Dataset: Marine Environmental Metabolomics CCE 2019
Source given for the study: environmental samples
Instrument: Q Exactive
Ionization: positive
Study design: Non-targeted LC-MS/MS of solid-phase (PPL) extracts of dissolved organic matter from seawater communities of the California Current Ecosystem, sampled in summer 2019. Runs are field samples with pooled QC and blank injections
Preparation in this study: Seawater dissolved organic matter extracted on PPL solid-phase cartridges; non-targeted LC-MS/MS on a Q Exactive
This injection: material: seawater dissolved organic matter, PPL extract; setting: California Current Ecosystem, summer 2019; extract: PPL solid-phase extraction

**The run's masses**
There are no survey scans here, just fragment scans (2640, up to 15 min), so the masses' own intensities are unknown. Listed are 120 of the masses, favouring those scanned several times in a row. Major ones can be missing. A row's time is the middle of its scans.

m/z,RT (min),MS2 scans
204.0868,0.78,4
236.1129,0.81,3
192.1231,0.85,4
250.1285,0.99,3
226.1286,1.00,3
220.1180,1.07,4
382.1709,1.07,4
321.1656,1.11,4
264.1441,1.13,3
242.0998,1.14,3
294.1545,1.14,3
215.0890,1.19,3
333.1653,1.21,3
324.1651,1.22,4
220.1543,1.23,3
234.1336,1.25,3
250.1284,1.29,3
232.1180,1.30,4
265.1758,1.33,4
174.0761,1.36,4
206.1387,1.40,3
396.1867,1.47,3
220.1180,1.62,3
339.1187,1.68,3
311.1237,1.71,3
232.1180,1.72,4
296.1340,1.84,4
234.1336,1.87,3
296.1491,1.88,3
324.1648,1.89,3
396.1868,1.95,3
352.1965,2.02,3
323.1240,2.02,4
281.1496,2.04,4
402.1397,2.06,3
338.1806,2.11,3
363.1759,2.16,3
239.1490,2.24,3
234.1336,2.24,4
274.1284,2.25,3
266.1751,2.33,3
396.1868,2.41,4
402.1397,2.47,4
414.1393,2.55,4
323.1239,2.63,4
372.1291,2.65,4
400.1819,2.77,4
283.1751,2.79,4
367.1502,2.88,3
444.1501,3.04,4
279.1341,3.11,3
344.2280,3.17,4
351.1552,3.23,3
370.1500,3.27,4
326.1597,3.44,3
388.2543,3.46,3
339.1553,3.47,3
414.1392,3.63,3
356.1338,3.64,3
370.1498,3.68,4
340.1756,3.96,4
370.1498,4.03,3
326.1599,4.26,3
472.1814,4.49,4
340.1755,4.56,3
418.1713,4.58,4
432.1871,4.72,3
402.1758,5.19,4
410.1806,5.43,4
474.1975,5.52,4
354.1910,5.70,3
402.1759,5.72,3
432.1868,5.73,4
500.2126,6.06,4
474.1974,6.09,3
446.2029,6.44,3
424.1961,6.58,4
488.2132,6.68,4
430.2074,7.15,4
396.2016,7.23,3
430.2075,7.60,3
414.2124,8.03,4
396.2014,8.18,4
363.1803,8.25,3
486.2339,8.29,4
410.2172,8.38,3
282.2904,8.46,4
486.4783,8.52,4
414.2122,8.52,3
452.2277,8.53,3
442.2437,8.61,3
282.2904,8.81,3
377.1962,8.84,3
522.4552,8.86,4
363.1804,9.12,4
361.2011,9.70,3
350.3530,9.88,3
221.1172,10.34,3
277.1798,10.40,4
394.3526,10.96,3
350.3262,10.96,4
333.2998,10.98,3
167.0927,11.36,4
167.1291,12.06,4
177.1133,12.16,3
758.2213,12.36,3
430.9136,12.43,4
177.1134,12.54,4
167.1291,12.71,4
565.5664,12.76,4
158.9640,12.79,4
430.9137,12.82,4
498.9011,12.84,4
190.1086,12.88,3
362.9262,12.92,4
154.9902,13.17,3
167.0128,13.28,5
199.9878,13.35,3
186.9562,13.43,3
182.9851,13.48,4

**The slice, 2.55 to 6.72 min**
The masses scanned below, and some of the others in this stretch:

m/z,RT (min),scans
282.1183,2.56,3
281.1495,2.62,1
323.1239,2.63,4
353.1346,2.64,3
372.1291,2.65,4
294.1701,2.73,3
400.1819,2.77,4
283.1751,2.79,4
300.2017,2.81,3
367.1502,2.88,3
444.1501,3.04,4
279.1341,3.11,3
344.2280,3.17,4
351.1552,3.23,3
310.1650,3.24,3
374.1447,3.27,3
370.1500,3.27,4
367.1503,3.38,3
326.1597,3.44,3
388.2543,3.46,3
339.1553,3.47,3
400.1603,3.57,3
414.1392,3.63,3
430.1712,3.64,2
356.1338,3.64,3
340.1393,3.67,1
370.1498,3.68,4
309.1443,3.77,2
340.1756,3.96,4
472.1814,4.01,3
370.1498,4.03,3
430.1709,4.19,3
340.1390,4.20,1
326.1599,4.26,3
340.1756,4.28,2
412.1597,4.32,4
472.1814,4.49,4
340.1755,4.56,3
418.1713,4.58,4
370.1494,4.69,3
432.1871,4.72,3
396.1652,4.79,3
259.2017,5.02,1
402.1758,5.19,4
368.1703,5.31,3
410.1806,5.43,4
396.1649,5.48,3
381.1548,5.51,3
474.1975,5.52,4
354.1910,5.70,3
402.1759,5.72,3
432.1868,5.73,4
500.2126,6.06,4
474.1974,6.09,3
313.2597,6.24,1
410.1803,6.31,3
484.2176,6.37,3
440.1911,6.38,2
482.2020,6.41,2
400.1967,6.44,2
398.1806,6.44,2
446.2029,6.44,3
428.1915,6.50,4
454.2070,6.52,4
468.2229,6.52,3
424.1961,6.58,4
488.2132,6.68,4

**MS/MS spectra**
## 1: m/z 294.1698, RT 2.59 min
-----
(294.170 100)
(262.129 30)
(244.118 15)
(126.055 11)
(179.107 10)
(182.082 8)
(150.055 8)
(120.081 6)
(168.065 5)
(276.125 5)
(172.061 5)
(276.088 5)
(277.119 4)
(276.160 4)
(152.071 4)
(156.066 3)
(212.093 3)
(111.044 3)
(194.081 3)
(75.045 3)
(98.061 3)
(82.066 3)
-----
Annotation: Ion formula C16H24NO4+; adduct and structure open. A better scan would help confirm this.
Annotated peaks:
294.170: C16H24NO4+ (precursor)
276.160: C16H22NO3+ (loss of H2O)
212.093: C10H14NO4+ (loss of C6H10)
182.082: C9H12NO3+
179.107: C11H15O2+
172.061: C7H10NO4+
168.065: C8H10NO3+
156.066: C7H10NO3+
152.071: C8H10NO2+
150.055: C8H8NO2+
126.055: C6H8NO2+
120.081: C8H10N+
111.044: C6H7O2+
98.061: C5H8NO+
82.066: C5H8N+
75.045: C3H7O2+

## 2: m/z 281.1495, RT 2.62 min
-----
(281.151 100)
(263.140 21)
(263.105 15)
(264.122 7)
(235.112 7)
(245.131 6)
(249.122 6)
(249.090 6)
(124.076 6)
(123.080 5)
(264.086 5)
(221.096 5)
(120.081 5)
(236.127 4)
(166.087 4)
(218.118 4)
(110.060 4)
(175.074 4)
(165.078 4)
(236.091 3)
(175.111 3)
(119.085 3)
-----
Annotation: Ion formula C14H21N2O4+; adduct and structure open. A better scan would help confirm this.
Annotated peaks:
281.151: C14H21N2O4+ (precursor)
263.140: C14H19N2O3+ (loss of H2O)
218.118: C13H16NO2+ (loss of CH5NO2)
166.087: C9H12NO2+
165.078: C9H11NO2+•
124.076: C7H10NO+
120.081: C8H10N+
119.085: C9H11+
110.060: C6H8NO+

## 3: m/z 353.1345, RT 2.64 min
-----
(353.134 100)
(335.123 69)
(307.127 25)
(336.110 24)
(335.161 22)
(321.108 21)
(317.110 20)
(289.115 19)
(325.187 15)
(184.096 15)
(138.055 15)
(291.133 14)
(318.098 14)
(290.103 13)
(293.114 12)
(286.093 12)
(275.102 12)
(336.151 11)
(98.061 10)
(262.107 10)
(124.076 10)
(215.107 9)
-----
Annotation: Ion formula C16H21N2O7+; adduct and structure open.

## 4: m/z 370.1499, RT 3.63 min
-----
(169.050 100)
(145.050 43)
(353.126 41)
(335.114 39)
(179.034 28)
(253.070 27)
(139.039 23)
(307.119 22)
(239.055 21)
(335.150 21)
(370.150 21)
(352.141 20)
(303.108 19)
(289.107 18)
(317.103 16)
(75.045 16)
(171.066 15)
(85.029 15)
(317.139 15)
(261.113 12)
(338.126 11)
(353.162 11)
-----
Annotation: Ion formula C17H24NO8+; adduct and structure open.
Annotated peaks:
370.150: C17H24NO8+ (precursor)
352.141: C17H22NO7+ (loss of H2O)
338.126: C16H20NO7+ (loss of CH4O)
335.114: C17H19O7+ (loss of H2O + NH3)
317.103: C17H17O6+ (loss of 2 H2O + NH3)
307.119: C16H19O6+ (loss of CH5NO2)
303.108: C13H19O8+ (loss of C4H5N)
289.107: C16H17O5+
261.113: C15H17O4+
179.034: C9H7O4+
171.066: C8H11O4+
169.050: C8H9O4+
145.050: C6H9O4+
139.039: C7H7O3+
85.029: C4H5O2+
75.045: C3H7O2+

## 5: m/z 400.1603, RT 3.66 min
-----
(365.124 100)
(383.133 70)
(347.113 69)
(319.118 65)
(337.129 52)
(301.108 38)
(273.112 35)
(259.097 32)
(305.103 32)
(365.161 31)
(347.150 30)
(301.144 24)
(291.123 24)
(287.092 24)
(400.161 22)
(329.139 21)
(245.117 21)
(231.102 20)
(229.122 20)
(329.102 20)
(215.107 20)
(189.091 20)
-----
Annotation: Likely formula C18H22O9 ([M+NH4]+, ion C18H26NO9+).
Annotated peaks:
400.161: C18H26NO9+ (precursor)
365.124: C18H21O8+ (loss of H2O + NH3)
347.113: C18H19O7+ (loss of 2 H2O + NH3)
337.129: C17H21O7+ (loss of CH5NO2)
329.102: C18H17O6+
319.118: C17H19O6+
305.103: C16H17O6+
301.108: C17H17O5+
291.123: C16H19O5+
287.092: C16H15O5+
273.112: C16H17O4+
259.097: C15H15O4+
231.102: C14H15O3+
215.107: C14H15O2+
189.091: C12H13O2+

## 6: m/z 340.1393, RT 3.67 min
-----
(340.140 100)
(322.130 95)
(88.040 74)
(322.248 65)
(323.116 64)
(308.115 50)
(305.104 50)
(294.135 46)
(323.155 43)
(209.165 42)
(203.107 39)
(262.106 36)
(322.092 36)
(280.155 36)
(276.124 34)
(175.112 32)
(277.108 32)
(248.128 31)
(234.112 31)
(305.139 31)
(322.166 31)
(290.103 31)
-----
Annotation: Ion formula C16H22NO7+; adduct and structure open.
Annotated peaks:
340.140: C16H22NO7+ (precursor)
322.130: C16H20NO6+ (loss of H2O)
308.115: C15H18NO6+ (loss of CH4O)
305.104: C16H17O6+ (loss of H2O + NH3)
294.135: C15H20NO5+ (loss of CH2O2)
290.103: C15H16NO5+
277.108: C15H17O5+ (loss of CH5NO2)
276.124: C15H18NO4+ (loss of CH2O2 + H2O)
203.107: C13H15O2+
175.112: C12H15O+
88.040: C3H6NO2+

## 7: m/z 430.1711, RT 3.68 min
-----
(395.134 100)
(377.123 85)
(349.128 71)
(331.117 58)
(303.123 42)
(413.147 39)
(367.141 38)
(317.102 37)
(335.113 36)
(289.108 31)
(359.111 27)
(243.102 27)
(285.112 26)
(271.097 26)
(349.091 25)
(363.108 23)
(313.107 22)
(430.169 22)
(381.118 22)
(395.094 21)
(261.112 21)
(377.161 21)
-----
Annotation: Likely formula C19H24O10 ([M+NH4]+, ion C19H28NO10+).
Annotated peaks:
430.169: C19H28NO10+ (precursor)
413.147: C19H25O10+ (loss of NH3)
395.134: C19H23O9+ (loss of H2O + NH3)
381.118: C18H21O9+
367.141: C18H23O8+ (loss of CH5NO2)
363.108: C18H19O8+
349.128: C18H21O7+
335.113: C17H19O7+
317.102: C17H17O6+
313.107: C18H17O5+
303.123: C17H19O5+
289.108: C16H17O5+
285.112: C17H17O4+
271.097: C16H15O4+
261.112: C15H17O4+

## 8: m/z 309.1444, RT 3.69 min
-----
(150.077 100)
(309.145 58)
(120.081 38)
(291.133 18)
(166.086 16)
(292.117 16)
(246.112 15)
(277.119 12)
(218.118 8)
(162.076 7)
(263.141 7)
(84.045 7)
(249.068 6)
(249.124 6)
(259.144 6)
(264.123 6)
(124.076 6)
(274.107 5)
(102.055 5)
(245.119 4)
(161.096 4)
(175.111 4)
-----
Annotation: Likely formula C15H20N2O5 ([M+H]+, ion C15H21N2O5+). Likely class: Carboxylic acids and derivatives.
Annotated peaks:
309.145: C15H21N2O5+ (precursor)
277.119: C14H17N2O4+ (loss of CH4O)
263.141: C14H19N2O3+ (loss of CH2O2)
249.124: C13H17N2O3+ (loss of C2H4O2)
246.112: C14H16NO3+ (loss of CH5NO2)
218.118: C13H16NO2+ (loss of C2H5NO3)
166.086: C9H12NO2+
162.076: C6H12NO4+
161.096: C11H13O+
150.077: C5H12NO4+
124.076: C7H10NO+
120.081: C8H10N+
102.055: C4H8NO2+
84.045: C4H6NO+

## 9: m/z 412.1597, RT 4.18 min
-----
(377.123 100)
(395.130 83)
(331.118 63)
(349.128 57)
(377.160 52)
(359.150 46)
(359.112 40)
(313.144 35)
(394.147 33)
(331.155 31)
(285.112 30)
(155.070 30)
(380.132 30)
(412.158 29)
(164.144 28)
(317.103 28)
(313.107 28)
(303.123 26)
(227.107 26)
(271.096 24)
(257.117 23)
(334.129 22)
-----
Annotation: Ion formula C19H26NO9+; adduct and structure open.
Annotated peaks:
412.158: C19H26NO9+ (precursor)
377.123: C19H21O8+ (loss of H2O + NH3)
349.128: C18H21O7+ (loss of CH5NO2)
334.129: C17H20NO6+ (loss of C2H6O3)
317.103: C17H17O6+
285.112: C17H17O4+
271.096: C16H15O4+
257.117: C16H17O3+
227.107: C15H15O2+
164.144: C11H18N+
155.070: C8H11O3+

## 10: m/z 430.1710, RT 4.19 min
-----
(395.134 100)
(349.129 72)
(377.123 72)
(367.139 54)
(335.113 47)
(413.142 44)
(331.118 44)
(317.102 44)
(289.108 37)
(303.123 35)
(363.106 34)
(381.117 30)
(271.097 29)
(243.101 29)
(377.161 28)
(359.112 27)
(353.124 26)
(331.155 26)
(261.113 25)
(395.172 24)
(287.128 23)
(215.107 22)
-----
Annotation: Likely formula C19H24O10 ([M+NH4]+, ion C19H28NO10+).
Annotated peaks:
395.134: C19H23O9+ (loss of H2O + NH3)
377.123: C19H21O8+ (loss of 2 H2O + NH3)
367.139: C18H23O8+ (loss of CH5NO2)
353.124: C17H21O8+ (loss of C2H7NO2)
349.129: C18H21O7+
335.113: C17H19O7+
331.118: C18H19O6+
317.102: C17H17O6+
303.123: C17H19O5+
289.108: C16H17O5+
287.128: C17H19O4+
271.097: C16H15O4+
261.113: C15H17O4+
215.107: C14H15O2+

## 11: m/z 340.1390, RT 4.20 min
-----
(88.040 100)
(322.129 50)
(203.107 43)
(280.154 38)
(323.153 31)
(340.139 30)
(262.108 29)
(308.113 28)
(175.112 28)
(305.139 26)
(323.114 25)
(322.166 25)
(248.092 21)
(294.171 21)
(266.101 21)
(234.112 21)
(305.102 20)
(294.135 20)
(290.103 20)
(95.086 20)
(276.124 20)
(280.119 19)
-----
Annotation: Ion formula C16H22NO7+; adduct and structure open.
Annotated peaks:
340.139: C16H22NO7+ (precursor)
323.114: C16H19O7+ (loss of NH3)
322.129: C16H20NO6+ (loss of H2O)
308.113: C15H18NO6+ (loss of CH4O)
305.102: C16H17O6+ (loss of H2O + NH3)
294.135: C15H20NO5+ (loss of CH2O2)
290.103: C15H16NO5+
280.119: C14H18NO5+ (loss of C2H4O2)
276.124: C15H18NO4+ (loss of CH2O2 + H2O)
262.108: C14H16NO4+ (loss of C2H6O3)
248.092: C13H14NO4+ (loss of C3H8O3)
203.107: C13H15O2+
175.112: C12H15O+
95.086: C7H11+
88.040: C3H6NO2+

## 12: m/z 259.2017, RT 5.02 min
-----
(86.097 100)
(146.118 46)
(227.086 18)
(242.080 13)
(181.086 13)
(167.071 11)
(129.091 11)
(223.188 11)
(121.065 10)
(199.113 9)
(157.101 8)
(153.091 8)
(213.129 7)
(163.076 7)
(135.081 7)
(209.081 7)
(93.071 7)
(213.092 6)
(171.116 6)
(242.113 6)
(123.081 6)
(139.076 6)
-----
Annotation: Ion formula probably C13H27N2O3+.
Annotated peaks:
146.118: C7H16NO2+
139.076: C8H11O2+
135.081: C9H11O+
129.091: C7H13O2+
123.081: C8H11O+
121.065: C8H9O+
93.071: C7H9+
86.097: C5H12N+
Ranked candidates for C13H26N2O3 [M+H]+:
0.13 Leu-leu-ome, COC(=O)C(CC(C)C)NC(=O)C(N)CC(C)C
0.87 none of these

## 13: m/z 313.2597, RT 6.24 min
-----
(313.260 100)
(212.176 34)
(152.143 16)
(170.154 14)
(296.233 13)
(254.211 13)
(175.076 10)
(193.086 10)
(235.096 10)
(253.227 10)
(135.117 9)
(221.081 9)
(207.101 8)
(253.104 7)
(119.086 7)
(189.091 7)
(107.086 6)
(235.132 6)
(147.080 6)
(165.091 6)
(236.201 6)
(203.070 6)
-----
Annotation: Likely formula C16H32N4O2 ([M+H]+, ion C16H33N4O2+). A better scan would help confirm this.
Annotated peaks:
313.260: C16H33N4O2+ (precursor)
236.201: C13H24N4+•
212.176: C11H22N3O+
170.154: C10H20NO+
165.091: C10H13O2+
152.143: C10H18N+
147.080: C10H11O+
135.117: C10H15+
119.086: C9H11+
107.086: C8H11+

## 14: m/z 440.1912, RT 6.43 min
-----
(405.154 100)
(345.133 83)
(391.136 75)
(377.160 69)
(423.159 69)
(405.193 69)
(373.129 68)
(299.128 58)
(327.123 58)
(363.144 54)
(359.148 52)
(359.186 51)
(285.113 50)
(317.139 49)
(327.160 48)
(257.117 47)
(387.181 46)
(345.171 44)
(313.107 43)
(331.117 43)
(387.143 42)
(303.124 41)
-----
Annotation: Likely formula C21H26O9 ([M+NH4]+, ion C21H30NO9+).
Annotated peaks:
377.160: C20H25O7+ (loss of CH5NO2)
373.129: C20H21O7+
363.144: C19H23O7+ (loss of C2H7NO2)
345.171: C20H25O5+ (loss of CH5NO4)
345.133: C19H21O6+
327.160: C20H23O4+
327.123: C19H19O5+
317.139: C18H21O5+
313.107: C18H17O5+
303.124: C17H19O5+
299.128: C18H19O4+
257.117: C16H17O3+

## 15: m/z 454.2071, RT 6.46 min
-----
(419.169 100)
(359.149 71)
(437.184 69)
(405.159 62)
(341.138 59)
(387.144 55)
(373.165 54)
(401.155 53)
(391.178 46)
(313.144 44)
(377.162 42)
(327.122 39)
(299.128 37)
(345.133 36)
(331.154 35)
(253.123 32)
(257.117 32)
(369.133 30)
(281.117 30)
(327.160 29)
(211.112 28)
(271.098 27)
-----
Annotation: Likely formula C22H28O9 ([M+NH4]+, ion C22H32NO9+).

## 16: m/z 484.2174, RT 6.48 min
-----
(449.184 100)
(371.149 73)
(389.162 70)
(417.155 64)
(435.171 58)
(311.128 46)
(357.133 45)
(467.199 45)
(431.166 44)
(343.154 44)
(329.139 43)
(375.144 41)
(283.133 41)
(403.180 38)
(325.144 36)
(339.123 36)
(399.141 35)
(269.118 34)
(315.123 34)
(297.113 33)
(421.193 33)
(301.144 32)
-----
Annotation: Likely formula C23H30O10 ([M+NH4]+, ion C23H34NO10+).

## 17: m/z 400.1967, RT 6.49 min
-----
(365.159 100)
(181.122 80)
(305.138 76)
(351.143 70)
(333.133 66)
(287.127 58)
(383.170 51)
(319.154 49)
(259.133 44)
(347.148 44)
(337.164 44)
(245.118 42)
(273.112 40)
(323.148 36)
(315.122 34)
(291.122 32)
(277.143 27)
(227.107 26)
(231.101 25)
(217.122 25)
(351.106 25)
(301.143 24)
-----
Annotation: Likely formula C19H26O8 ([M+NH4]+, ion C19H30NO8+).

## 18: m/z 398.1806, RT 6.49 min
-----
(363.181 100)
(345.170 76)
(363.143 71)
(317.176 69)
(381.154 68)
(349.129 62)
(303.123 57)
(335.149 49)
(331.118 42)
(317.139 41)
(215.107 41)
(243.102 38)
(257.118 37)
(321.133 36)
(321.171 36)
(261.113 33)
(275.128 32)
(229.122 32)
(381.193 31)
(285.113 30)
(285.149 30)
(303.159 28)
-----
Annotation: Likely formula C19H24O8 ([M+NH4]+, ion C19H28NO8+).
Annotated peaks:
349.129: C18H21O7+
335.149: C18H23O6+ (loss of CH5NO2)
331.118: C18H19O6+
321.171: C18H25O5+ (loss of CH3NO3)
321.133: C17H21O6+ (loss of C2H7NO2)
317.139: C18H21O5+
303.159: C18H23O4+ (loss of CH5NO4)
303.123: C17H19O5+
285.149: C18H21O3+
285.113: C17H17O4+
275.128: C16H19O4+
261.113: C15H17O4+
257.118: C16H17O3+
229.122: C15H17O2+
215.107: C14H15O2+

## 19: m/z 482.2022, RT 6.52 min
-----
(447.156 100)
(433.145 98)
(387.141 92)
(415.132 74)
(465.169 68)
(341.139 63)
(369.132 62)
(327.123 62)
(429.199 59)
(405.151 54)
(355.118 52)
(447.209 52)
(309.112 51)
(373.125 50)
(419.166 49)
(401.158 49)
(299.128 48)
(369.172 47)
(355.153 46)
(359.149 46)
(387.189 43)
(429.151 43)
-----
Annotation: Ion formula C23H32NO10+; adduct and structure open.

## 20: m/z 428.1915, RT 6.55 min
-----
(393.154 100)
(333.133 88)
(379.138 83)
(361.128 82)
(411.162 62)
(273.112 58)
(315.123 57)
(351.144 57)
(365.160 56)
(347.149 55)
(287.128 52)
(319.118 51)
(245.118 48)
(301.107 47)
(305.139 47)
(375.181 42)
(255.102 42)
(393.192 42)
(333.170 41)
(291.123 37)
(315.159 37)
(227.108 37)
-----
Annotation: Likely formula C20H26O9 ([M+NH4]+, ion C20H30NO9+).
Annotated peaks:
365.160: C19H25O7+ (loss of CH5NO2)
347.149: C19H23O6+
333.170: C19H25O5+ (loss of CH5NO4)
333.133: C18H21O6+
319.118: C17H19O6+
315.159: C19H23O4+
305.139: C17H21O5+
301.107: C17H17O5+
291.123: C16H19O5+
287.128: C17H19O4+
245.118: C15H17O3+
227.108: C15H15O2+

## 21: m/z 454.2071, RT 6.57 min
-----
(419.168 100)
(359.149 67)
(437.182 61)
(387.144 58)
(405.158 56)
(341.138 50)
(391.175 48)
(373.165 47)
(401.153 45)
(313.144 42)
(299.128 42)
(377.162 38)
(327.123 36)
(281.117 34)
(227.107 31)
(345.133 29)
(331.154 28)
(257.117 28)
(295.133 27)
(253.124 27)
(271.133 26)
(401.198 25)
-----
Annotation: Likely formula C22H28O9 ([M+NH4]+, ion C22H32NO9+).

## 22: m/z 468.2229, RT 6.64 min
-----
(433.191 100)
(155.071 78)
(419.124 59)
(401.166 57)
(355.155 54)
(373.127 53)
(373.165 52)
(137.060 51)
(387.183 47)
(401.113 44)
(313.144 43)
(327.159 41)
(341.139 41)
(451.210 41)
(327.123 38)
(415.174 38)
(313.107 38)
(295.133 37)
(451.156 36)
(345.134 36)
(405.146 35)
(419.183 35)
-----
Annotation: Ion formula C23H34NO9+; adduct and structure open.

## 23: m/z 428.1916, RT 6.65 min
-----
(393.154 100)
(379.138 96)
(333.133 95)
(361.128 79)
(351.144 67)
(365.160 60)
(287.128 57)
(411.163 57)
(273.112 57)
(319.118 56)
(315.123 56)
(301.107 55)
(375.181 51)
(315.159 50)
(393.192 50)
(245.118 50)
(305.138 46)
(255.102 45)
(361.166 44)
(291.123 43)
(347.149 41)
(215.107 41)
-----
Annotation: Likely formula C20H26O9 ([M+NH4]+, ion C20H30NO9+).

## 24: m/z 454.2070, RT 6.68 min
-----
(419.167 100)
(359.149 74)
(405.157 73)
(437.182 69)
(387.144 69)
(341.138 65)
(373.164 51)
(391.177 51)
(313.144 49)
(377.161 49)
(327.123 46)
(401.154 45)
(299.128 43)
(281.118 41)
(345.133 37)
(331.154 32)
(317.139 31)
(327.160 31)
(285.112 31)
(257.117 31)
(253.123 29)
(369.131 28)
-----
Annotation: Ion formula C22H32NO9+; adduct and structure open.

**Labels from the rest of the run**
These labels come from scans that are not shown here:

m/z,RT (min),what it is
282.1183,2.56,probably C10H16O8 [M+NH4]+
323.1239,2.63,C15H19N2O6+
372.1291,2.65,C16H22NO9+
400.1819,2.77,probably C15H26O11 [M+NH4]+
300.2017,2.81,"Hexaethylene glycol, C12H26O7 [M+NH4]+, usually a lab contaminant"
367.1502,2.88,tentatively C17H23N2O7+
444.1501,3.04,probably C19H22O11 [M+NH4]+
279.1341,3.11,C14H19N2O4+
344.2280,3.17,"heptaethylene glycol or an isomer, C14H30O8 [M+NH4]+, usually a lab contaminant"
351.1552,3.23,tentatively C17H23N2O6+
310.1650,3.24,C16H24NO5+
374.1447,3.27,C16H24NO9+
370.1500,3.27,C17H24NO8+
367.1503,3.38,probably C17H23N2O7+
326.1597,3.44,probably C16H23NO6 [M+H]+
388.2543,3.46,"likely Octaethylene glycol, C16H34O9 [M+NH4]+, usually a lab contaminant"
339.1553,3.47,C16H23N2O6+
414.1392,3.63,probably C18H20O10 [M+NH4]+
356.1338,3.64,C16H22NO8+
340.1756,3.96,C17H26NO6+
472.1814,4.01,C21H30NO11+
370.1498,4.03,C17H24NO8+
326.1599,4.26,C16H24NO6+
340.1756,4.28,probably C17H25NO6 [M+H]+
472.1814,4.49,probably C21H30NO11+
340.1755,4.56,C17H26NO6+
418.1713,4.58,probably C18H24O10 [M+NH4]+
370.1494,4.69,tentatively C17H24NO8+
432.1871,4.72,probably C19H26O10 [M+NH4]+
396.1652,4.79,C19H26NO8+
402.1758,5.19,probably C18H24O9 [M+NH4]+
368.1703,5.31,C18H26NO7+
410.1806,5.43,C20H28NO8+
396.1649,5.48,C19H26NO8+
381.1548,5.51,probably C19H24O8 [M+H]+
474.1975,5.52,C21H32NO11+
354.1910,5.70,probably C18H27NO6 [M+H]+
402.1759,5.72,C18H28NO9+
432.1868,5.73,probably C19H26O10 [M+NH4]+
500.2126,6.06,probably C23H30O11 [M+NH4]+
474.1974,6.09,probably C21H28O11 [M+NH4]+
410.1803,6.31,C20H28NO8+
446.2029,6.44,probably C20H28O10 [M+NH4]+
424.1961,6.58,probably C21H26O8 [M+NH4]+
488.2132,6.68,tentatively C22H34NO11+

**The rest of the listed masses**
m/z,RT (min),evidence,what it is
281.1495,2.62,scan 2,probably C14H21N2O4+
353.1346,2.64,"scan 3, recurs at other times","probably C16H21N2O7+ (perhaps background, or a peak's tail)"
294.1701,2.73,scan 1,probably C16H24NO4+
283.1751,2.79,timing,"probably [M+H]+ of the molecule that gives 300.2017 (Hexaethylene glycol), usually a lab contaminant"
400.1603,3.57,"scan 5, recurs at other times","probably C18H22O9 [M+NH4]+ (perhaps background, or a peak's tail)"
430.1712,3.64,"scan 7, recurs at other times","probably C19H24O10 [M+NH4]+ (perhaps background, or a peak's tail)"
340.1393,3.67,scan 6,C16H22NO7+
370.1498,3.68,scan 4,C17H24NO8+
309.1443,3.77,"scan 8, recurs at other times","probably C15H20N2O5 [M+H]+ (perhaps background, or a peak's tail)"
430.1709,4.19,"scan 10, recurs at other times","probably C19H24O10 [M+NH4]+ (perhaps background, or a peak's tail)"
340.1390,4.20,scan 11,C16H22NO7+
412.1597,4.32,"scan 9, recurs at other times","C19H26NO9+ (perhaps background, or a peak's tail)"
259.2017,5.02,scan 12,tentatively C13H27N2O3+
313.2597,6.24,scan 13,probably C16H32N4O2 [M+H]+
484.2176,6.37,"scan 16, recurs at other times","probably C23H30O10 [M+NH4]+ (perhaps background, or a peak's tail)"
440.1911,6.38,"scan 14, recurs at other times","probably C21H26O9 [M+NH4]+ (perhaps background, or a peak's tail)"
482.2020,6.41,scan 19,probably C23H32NO10+
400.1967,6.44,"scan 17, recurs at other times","probably C19H26O8 [M+NH4]+ (perhaps background, or a peak's tail)"
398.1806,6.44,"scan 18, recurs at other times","probably C19H24O8 [M+NH4]+ (perhaps background, or a peak's tail)"
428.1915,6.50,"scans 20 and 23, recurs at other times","probably C20H26O9 [M+NH4]+ (perhaps background, or a peak's tail)"
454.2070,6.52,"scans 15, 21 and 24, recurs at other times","probably C22H28O9 [M+NH4]+ (perhaps background, or a peak's tail)"
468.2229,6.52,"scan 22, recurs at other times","probably C23H34NO9+ (perhaps background, or a peak's tail)"

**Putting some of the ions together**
- At 2.81 min, 2 masses probably come from one molecule, Hexaethylene glycol (C12H26O7), usually a lab contaminant: 300.2017 [M+NH4]+ and 283.1751 [M+H]+.